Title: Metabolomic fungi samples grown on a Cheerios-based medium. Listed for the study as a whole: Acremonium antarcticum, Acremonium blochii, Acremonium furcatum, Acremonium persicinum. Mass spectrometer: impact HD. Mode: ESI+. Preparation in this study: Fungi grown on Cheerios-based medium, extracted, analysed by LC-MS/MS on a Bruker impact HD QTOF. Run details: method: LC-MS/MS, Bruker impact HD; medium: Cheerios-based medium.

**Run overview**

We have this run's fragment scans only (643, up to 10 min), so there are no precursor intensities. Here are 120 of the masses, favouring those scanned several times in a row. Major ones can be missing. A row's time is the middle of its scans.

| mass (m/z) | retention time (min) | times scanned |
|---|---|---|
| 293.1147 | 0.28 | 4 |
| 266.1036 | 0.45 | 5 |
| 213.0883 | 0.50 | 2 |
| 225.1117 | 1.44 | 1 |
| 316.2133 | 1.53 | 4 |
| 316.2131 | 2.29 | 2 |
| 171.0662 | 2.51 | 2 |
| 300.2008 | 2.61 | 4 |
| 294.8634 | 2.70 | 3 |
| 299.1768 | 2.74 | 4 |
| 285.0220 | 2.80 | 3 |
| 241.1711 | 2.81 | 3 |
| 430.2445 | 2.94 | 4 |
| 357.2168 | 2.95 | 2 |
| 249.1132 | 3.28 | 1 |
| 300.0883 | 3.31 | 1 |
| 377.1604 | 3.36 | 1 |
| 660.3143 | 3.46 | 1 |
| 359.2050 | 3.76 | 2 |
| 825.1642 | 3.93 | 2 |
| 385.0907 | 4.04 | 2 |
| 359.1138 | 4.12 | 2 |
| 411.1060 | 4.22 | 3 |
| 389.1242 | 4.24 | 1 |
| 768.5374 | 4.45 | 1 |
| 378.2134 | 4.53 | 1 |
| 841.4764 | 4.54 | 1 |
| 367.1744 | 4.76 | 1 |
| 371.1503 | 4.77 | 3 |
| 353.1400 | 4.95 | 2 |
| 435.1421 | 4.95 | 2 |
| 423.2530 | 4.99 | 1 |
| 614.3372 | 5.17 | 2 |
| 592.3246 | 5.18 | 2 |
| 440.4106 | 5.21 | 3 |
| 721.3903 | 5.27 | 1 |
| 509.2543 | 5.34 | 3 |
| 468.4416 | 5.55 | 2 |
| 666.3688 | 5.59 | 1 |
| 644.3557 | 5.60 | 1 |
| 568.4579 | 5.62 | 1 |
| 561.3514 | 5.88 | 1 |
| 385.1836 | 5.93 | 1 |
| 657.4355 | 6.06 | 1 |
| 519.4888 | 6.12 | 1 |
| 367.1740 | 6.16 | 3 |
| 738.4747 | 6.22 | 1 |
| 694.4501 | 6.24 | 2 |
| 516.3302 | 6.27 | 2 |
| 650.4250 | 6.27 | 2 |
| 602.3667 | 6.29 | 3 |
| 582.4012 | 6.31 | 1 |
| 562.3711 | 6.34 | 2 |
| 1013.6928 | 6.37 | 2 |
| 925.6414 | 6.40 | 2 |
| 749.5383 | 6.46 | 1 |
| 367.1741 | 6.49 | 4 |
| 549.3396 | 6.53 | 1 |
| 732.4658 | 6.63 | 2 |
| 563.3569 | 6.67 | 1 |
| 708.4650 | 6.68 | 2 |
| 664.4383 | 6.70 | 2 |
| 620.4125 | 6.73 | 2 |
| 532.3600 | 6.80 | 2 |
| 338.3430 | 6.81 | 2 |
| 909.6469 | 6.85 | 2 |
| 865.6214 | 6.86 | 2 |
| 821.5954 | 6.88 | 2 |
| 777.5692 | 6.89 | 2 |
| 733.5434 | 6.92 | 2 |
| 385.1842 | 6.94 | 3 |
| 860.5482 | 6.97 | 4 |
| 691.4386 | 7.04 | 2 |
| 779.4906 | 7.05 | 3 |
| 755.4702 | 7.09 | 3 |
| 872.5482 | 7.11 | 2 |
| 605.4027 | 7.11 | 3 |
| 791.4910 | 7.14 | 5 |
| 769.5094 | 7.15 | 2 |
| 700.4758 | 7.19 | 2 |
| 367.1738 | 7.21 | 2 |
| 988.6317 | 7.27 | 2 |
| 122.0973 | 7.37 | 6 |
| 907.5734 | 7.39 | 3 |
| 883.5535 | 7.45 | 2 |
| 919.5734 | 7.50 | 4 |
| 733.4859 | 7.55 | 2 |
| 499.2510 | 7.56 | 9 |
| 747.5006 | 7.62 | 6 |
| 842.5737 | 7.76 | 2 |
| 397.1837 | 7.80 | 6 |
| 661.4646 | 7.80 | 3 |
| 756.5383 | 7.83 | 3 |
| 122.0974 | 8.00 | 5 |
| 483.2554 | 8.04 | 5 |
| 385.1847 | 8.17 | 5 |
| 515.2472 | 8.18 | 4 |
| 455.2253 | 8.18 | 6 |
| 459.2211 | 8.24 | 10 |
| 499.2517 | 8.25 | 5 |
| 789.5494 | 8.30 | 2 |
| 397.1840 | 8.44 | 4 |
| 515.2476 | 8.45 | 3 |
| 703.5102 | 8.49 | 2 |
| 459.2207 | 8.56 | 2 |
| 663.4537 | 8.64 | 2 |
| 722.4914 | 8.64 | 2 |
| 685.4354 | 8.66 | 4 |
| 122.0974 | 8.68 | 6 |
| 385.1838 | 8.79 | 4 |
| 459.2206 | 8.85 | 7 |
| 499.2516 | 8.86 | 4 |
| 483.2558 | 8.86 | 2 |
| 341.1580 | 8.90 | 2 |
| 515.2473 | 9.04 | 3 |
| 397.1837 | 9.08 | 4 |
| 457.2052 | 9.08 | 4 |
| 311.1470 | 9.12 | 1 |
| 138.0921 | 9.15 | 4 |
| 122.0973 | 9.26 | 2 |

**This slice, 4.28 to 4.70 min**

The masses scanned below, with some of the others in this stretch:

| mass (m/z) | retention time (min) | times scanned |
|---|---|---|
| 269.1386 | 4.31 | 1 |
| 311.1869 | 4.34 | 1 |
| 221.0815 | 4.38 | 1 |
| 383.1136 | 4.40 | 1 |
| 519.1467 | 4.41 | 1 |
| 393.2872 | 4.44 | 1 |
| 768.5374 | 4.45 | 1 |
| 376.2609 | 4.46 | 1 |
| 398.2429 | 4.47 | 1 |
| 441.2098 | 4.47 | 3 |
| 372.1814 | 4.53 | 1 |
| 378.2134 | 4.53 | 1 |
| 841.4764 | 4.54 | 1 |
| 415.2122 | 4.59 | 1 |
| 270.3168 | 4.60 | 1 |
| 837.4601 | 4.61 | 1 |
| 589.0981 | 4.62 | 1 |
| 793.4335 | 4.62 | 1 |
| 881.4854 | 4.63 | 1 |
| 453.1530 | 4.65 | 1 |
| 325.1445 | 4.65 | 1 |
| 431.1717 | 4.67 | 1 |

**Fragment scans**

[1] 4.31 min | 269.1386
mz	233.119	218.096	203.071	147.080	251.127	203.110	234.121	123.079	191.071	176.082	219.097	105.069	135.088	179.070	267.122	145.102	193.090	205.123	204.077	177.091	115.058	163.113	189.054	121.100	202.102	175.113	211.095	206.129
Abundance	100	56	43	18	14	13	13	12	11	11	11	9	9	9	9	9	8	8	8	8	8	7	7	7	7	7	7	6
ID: Mass differences fit 2 H2O to 233.119, C6H10O4 to 123.079. Candidate ion formulas, none certain: C14H21O5+, score 0.86. Top candidate: [M+H]+ of C14H20O5. Under C14H21O5+: assigned product ions: 233.119 C14H17O3+, 205.123 C13H17O2+, 203.071 C12H11O3+, 191.071 C11H11O3+, 175.113 C12H15O+, 163.113 C11H15O+, 145.102 C11H13+.

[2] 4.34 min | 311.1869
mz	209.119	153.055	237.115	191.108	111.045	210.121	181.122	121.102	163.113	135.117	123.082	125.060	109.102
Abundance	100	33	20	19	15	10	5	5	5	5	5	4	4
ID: Ion C17H27O5+, likely [M+H]+ of C17H26O5; structure open. Estimated probability 0.87.
Assigned peaks:
  109.102 C8H13+
  111.045 C6H7O2+
  121.102 C9H13+
  123.082 C8H11O+
  125.060 C7H9O2+
  135.117 C10H15+
  153.055 C8H9O3+
  163.113 C11H15O+
  191.108 C12H15O2+
  209.119 C12H17O3+

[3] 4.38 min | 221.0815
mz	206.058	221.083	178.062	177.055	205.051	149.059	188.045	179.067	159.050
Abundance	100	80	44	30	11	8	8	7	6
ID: Ion C12H13O4+, likely [M+H]+ of C12H12O4; structure open. This scan alone may not settle the call. Estimated probability 0.92.
Assigned peaks:
  177.055 C10H9O3+
  205.051 C11H9O4+
  206.058 C11H10O4+•
  221.083 C12H13O4+ precursor

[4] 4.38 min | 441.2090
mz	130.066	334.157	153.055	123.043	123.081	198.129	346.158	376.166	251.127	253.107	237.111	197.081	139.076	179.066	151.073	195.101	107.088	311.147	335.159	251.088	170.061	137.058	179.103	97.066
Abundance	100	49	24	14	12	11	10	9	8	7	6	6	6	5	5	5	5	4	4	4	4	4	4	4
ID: Best ion formula, uncertain: C20H34NaO9+. This scan alone may not settle the call. Much of the strong signal is not assigned to this ion.

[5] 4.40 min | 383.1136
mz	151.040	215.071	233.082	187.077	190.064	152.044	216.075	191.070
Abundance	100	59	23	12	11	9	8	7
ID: [M+H]+ of C21H18O7; best candidate, uncertain: mitorubrin, CC=CC1=CC2=CC(=O)C(C)(OC(=O)c3c(C)cc(O)cc3O)C(=O)C2=CO1. Estimated probability 0.55.
Assigned peaks:
  151.040 C8H7O3+
  187.077 C12H11O2+
  190.064 C11H10O3+•
  191.070 C11H11O3+
  215.071 C13H11O3+
  233.082 C13H13O4+
Structure candidates, most likely first:
  mitorubrin, CC=CC1=CC2=CC(=O)C(C)(OC(=O)c3c(C)cc(O)cc3O)C(=O)C2=CO1 as [M+H]+ (0.55)
  Purpurquinone C, CC=CC1=CC2=CC(=O)C(C)(OC(=O)c3c(C)cc(O)cc3O)C(=O)C2(O)CO1 as [M+H-H2O]+ (0.03)
  Talaraculone F, Cc1cc(O)cc(O)c1C(=O)OC1C2=COC(C=CCO)=CC2=CC(=O)C1(C)O as [M+H-H2O]+ (0.03)
  other (0.39)

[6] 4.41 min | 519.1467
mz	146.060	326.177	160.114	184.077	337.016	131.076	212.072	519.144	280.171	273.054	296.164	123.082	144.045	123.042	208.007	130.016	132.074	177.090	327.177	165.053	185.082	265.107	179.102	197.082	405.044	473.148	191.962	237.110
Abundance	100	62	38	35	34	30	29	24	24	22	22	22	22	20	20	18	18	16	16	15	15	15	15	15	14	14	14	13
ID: By mass alone: 160.114 C11H14N+, 123.082 C8H11O+.

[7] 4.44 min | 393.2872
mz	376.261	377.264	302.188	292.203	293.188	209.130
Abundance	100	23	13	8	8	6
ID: [M+NH4]+ of C21H33N3O3; best candidate, uncertain: CC(C)(C)C(=O)Nc1cc(NC(=O)C(C)(C)C)cc(NC(=O)C(C)(C)C)c1. Estimated probability 0.67.
Assigned peaks:
  209.130 C11H17N2O2+
  292.203 C16H26N3O2+
  293.188 C16H25N2O3+
  376.261 C21H34N3O3+
Structure candidates for C21H33N3O3 [M+NH4]+, most likely first:
  CC(C)(C)C(=O)Nc1cc(NC(=O)C(C)(C)C)cc(NC(=O)C(C)(C)C)c1 (0.67)
  N-[3,5-bis(2-methylbutanoylamino)phenyl]-2-methylbutanamide, CCC(C)C(=O)Nc1cc(NC(=O)C(C)CC)cc(NC(=O)C(C)CC)c1 (0.05)
  other (0.28)

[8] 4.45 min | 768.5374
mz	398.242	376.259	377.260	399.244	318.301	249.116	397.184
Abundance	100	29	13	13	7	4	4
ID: Appears at about the same time as scan 7, and the two masses fit one molecule, C21H33N3O3, as [M+NH4]+ there and [2M+NH4]+ here. So this ion is probably C42H70N7O6+.
Assigned peaks:
  249.116 C15H13N4+
  376.259 C16H34N5O5+
  398.242 C18H32N5O5+

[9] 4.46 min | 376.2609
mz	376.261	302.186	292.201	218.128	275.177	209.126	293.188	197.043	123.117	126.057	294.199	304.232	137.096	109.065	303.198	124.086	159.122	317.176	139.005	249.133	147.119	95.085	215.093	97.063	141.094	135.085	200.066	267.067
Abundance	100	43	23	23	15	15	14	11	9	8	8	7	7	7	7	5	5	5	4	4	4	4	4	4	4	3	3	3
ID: Appears at about the same time as scan 7, and together they fit one molecule, C21H33N3O3, as [M+NH4]+ there and [M+H]+ here. That would make the ion C21H34N3O3+.

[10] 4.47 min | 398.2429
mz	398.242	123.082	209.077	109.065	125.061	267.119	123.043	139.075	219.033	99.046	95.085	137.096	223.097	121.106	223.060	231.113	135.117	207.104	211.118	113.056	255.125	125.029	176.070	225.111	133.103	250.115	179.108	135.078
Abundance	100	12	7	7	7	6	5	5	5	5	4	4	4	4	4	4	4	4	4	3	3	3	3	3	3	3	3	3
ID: Elutes with scan 7, and the two masses fit one molecule, C21H33N3O3, as [M+NH4]+ there and [M+Na]+ here. [M+Na]+ of C21H33N3O3; best candidate, uncertain: CC(C)(C)C(=O)Nc1cc(NC(=O)C(C)(C)C)cc(NC(=O)C(C)(C)C)c1. Another ion of the same compound would help confirm this. Estimated probability 0.60.
Assigned peaks:
  109.065 C7H9O+
  123.082 C8H11O+
  125.061 C7H9O2+
  133.103 C10H13+
  135.117 C10H15+
  137.096 C7H11N3+•
  139.075 C6H12NaO2+
  176.070 C8H11NNaO2+
  179.108 C11H15O2+
  207.104 C12H15O3+
  223.097 C10H13N3O3+•
  225.111 C10H15N3O3+•
  255.125 C14H18NNaO2+•
  398.242 C21H33N3NaO3+ precursor

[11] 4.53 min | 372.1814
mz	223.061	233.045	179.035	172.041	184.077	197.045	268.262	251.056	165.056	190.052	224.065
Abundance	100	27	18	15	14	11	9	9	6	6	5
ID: Best ion formula, uncertain: C21H26NO5+. Estimated probability 0.84.
Assigned peaks:
  165.056 C9H9O3+
  172.041 C10H6NO2+
  179.035 C9H7O4+
  184.077 C12H10NO+
  190.052 C10H8NO3+
  197.045 C9H9O5+
  223.061 C11H11O5+
  233.045 C12H9O5+

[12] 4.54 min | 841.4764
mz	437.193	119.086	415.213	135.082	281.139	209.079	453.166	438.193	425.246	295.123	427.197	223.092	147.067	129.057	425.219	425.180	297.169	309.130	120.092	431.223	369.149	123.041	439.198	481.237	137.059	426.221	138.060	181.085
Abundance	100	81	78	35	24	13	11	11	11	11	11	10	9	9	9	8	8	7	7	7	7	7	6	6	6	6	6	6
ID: By mass alone: 135.082 C9H11O+, 119.086 C9H11+.

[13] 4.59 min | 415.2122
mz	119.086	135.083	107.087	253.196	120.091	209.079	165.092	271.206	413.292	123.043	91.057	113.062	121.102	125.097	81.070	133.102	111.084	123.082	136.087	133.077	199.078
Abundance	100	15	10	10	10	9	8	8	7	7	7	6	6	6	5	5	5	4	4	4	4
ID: Best ion formula, uncertain: C24H31O6+. Estimated probability 0.79.
Assigned peaks:
  81.070 C6H9+
  107.087 C8H11+
  119.086 C9H11+
  121.102 C9H13+
  123.082 C8H11O+
  125.097 C8H13O+
  133.102 C10H13+
  165.092 C10H13O2+
  199.078 C13H11O2+
  253.196 C19H25+
  271.206 C19H27O+
Structure candidates for C24H32O7 [M+H-H2O]+, most likely first:
  COCC(Cc1ccc(OC)c(OC)c1)C(COC)Cc1cc(OC)c2c(c1)OCO2 (0.14)
  other (0.86)

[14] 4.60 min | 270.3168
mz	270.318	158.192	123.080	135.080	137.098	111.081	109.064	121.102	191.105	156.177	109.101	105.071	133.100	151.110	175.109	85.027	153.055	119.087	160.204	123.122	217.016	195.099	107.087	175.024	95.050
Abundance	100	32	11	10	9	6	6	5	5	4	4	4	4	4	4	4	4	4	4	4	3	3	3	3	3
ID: Best ion formula, uncertain: C18H40N+.

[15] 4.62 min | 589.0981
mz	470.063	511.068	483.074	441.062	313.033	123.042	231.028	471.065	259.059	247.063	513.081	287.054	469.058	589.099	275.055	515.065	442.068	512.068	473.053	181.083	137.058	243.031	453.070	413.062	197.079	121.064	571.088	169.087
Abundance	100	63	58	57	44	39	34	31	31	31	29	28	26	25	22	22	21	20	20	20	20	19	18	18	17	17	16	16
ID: The ion is C30H21O13+. This scan alone may not settle the call.

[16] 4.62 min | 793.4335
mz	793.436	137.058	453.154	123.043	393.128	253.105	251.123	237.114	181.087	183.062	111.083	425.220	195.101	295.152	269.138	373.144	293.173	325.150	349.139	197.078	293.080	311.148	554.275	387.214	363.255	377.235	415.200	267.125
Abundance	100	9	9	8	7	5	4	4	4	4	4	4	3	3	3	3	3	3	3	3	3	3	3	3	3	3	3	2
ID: Not annotated.

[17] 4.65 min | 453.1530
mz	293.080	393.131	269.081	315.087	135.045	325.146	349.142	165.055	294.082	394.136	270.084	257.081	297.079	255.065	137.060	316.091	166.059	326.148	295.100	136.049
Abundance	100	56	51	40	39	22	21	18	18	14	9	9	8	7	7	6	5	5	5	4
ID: Tentatively Tenellic acid C, COc1c(C(CC(C)C)OC(C)=O)ccc(Oc2c(O)cc(C)cc2C=O)c1C(=O)O or a related isomer (C23H26O8, [M+Na]+). Estimated probability 0.51.
Assigned peaks:
  135.045 C8H7O2+
  165.055 C9H9O3+
  255.065 C13H12NaO4+
  293.080 C16H14NaO4+
  295.100 C18H15O4+
  297.079 C17H13O5+
  325.146 C20H21O4+
  349.142 C20H22NaO4+
  393.131 C21H22NaO6+
Structure candidates for C23H26O8 [M+Na]+, most likely first:
  Tenellic acid C, COc1c(C(CC(C)C)OC(C)=O)ccc(Oc2c(O)cc(C)cc2C=O)c1C(=O)O (0.40)
  other (0.60)

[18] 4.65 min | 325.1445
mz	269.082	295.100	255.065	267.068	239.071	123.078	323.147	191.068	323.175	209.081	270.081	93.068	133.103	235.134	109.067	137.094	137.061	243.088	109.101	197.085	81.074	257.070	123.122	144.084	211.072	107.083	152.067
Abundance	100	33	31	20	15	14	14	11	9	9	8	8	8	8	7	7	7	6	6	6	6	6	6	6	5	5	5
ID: Ion C20H21O4+, likely [M+H]+ of C20H20O4; structure open. Estimated probability 0.87.
Assigned peaks:
  109.101 C8H13+
  133.103 C10H13+
  239.071 C15H11O3+
  255.065 C15H11O4+
  267.068 C16H11O4+
  269.082 C16H13O4+
  295.100 C18H15O4+

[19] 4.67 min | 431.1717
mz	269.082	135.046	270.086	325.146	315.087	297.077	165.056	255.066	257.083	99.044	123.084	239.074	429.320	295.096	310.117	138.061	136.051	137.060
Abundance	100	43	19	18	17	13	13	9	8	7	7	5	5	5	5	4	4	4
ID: Appears at about the same time as scan 17, and together they fit one molecule, C23H26O8, as [M+Na]+ there and [M+H]+ here. The ion is then C23H27O8+.
Assigned peaks:
  99.044 C5H7O2+
  135.046 C8H7O2+
  165.056 C9H9O3+
  255.066 C15H11O4+
  257.083 C15H13O4+
  269.082 C16H13O4+
  297.077 C17H13O5+
  315.087 C17H15O6+
  325.146 C20H21O4+

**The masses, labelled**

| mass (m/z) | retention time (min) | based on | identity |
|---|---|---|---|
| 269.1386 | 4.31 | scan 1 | unknown |
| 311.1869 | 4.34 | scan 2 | probably C17H26O5 [M+H]+ |
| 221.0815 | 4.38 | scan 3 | probably C12H12O4 [M+H]+ |
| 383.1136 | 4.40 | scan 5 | tentatively mitorubrin, C21H18O7 [M+H]+ |
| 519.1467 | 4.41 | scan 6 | unknown |
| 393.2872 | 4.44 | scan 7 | tentatively CC(C)(C)C(=O)Nc1cc(NC(=O)C(C)(C)C)cc(NC(=O)C(C)(C)C)c1, C21H33N3O3 [M+NH4]+, usually a lab contaminant |
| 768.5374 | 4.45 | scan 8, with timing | probably [2M+NH4]+ of the molecule that gives 393.2872 (C21H33N3O3), usually a lab contaminant |
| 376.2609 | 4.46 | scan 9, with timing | probably [M+H]+ of the molecule that gives 393.2872 (C21H33N3O3), usually a lab contaminant |
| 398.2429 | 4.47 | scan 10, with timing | probably [M+Na]+ of the molecule that gives 393.2872 (C21H33N3O3), usually a lab contaminant |
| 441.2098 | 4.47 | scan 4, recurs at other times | tentatively C20H34NaO9+ (the spectrum may be mixed) (perhaps background, or a peak's tail) |
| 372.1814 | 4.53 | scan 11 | tentatively C21H26NO5+ |
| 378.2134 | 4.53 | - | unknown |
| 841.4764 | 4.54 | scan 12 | unknown |
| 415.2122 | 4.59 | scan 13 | tentatively C24H31O6+ |
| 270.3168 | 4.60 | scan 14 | tentatively C18H40N+ |
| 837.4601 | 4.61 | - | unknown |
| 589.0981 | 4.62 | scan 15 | probably C30H21O13+ |
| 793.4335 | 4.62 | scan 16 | unknown |
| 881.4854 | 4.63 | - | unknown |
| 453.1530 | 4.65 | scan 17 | tentatively Tenellic acid C or an isomer, C23H26O8 [M+Na]+ |
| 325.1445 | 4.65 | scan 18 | probably C20H20O4 [M+H]+ |
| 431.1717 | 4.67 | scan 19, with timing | probably [M+H]+ of the molecule that gives 453.1530 (tentatively Tenellic acid C or an isomer) |

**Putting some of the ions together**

- At 4.44 min, 4 masses probably come from one molecule, tentatively CC(C)(C)C(=O)Nc1cc(NC(=O)C(C)(C)C)cc(NC(=O)C(C)(C)C)c1 (C21H33N3O3), usually a lab contaminant: 393.2872 [M+NH4]+, 376.2609 [M+H]+, 398.2429 [M+Na]+ and 768.5374 [2M+NH4]+.
- At 4.65 min, 2 masses probably come from one molecule, tentatively Tenellic acid C or an isomer (C23H26O8): 453.1530 [M+Na]+ and 431.1717 [M+H]+.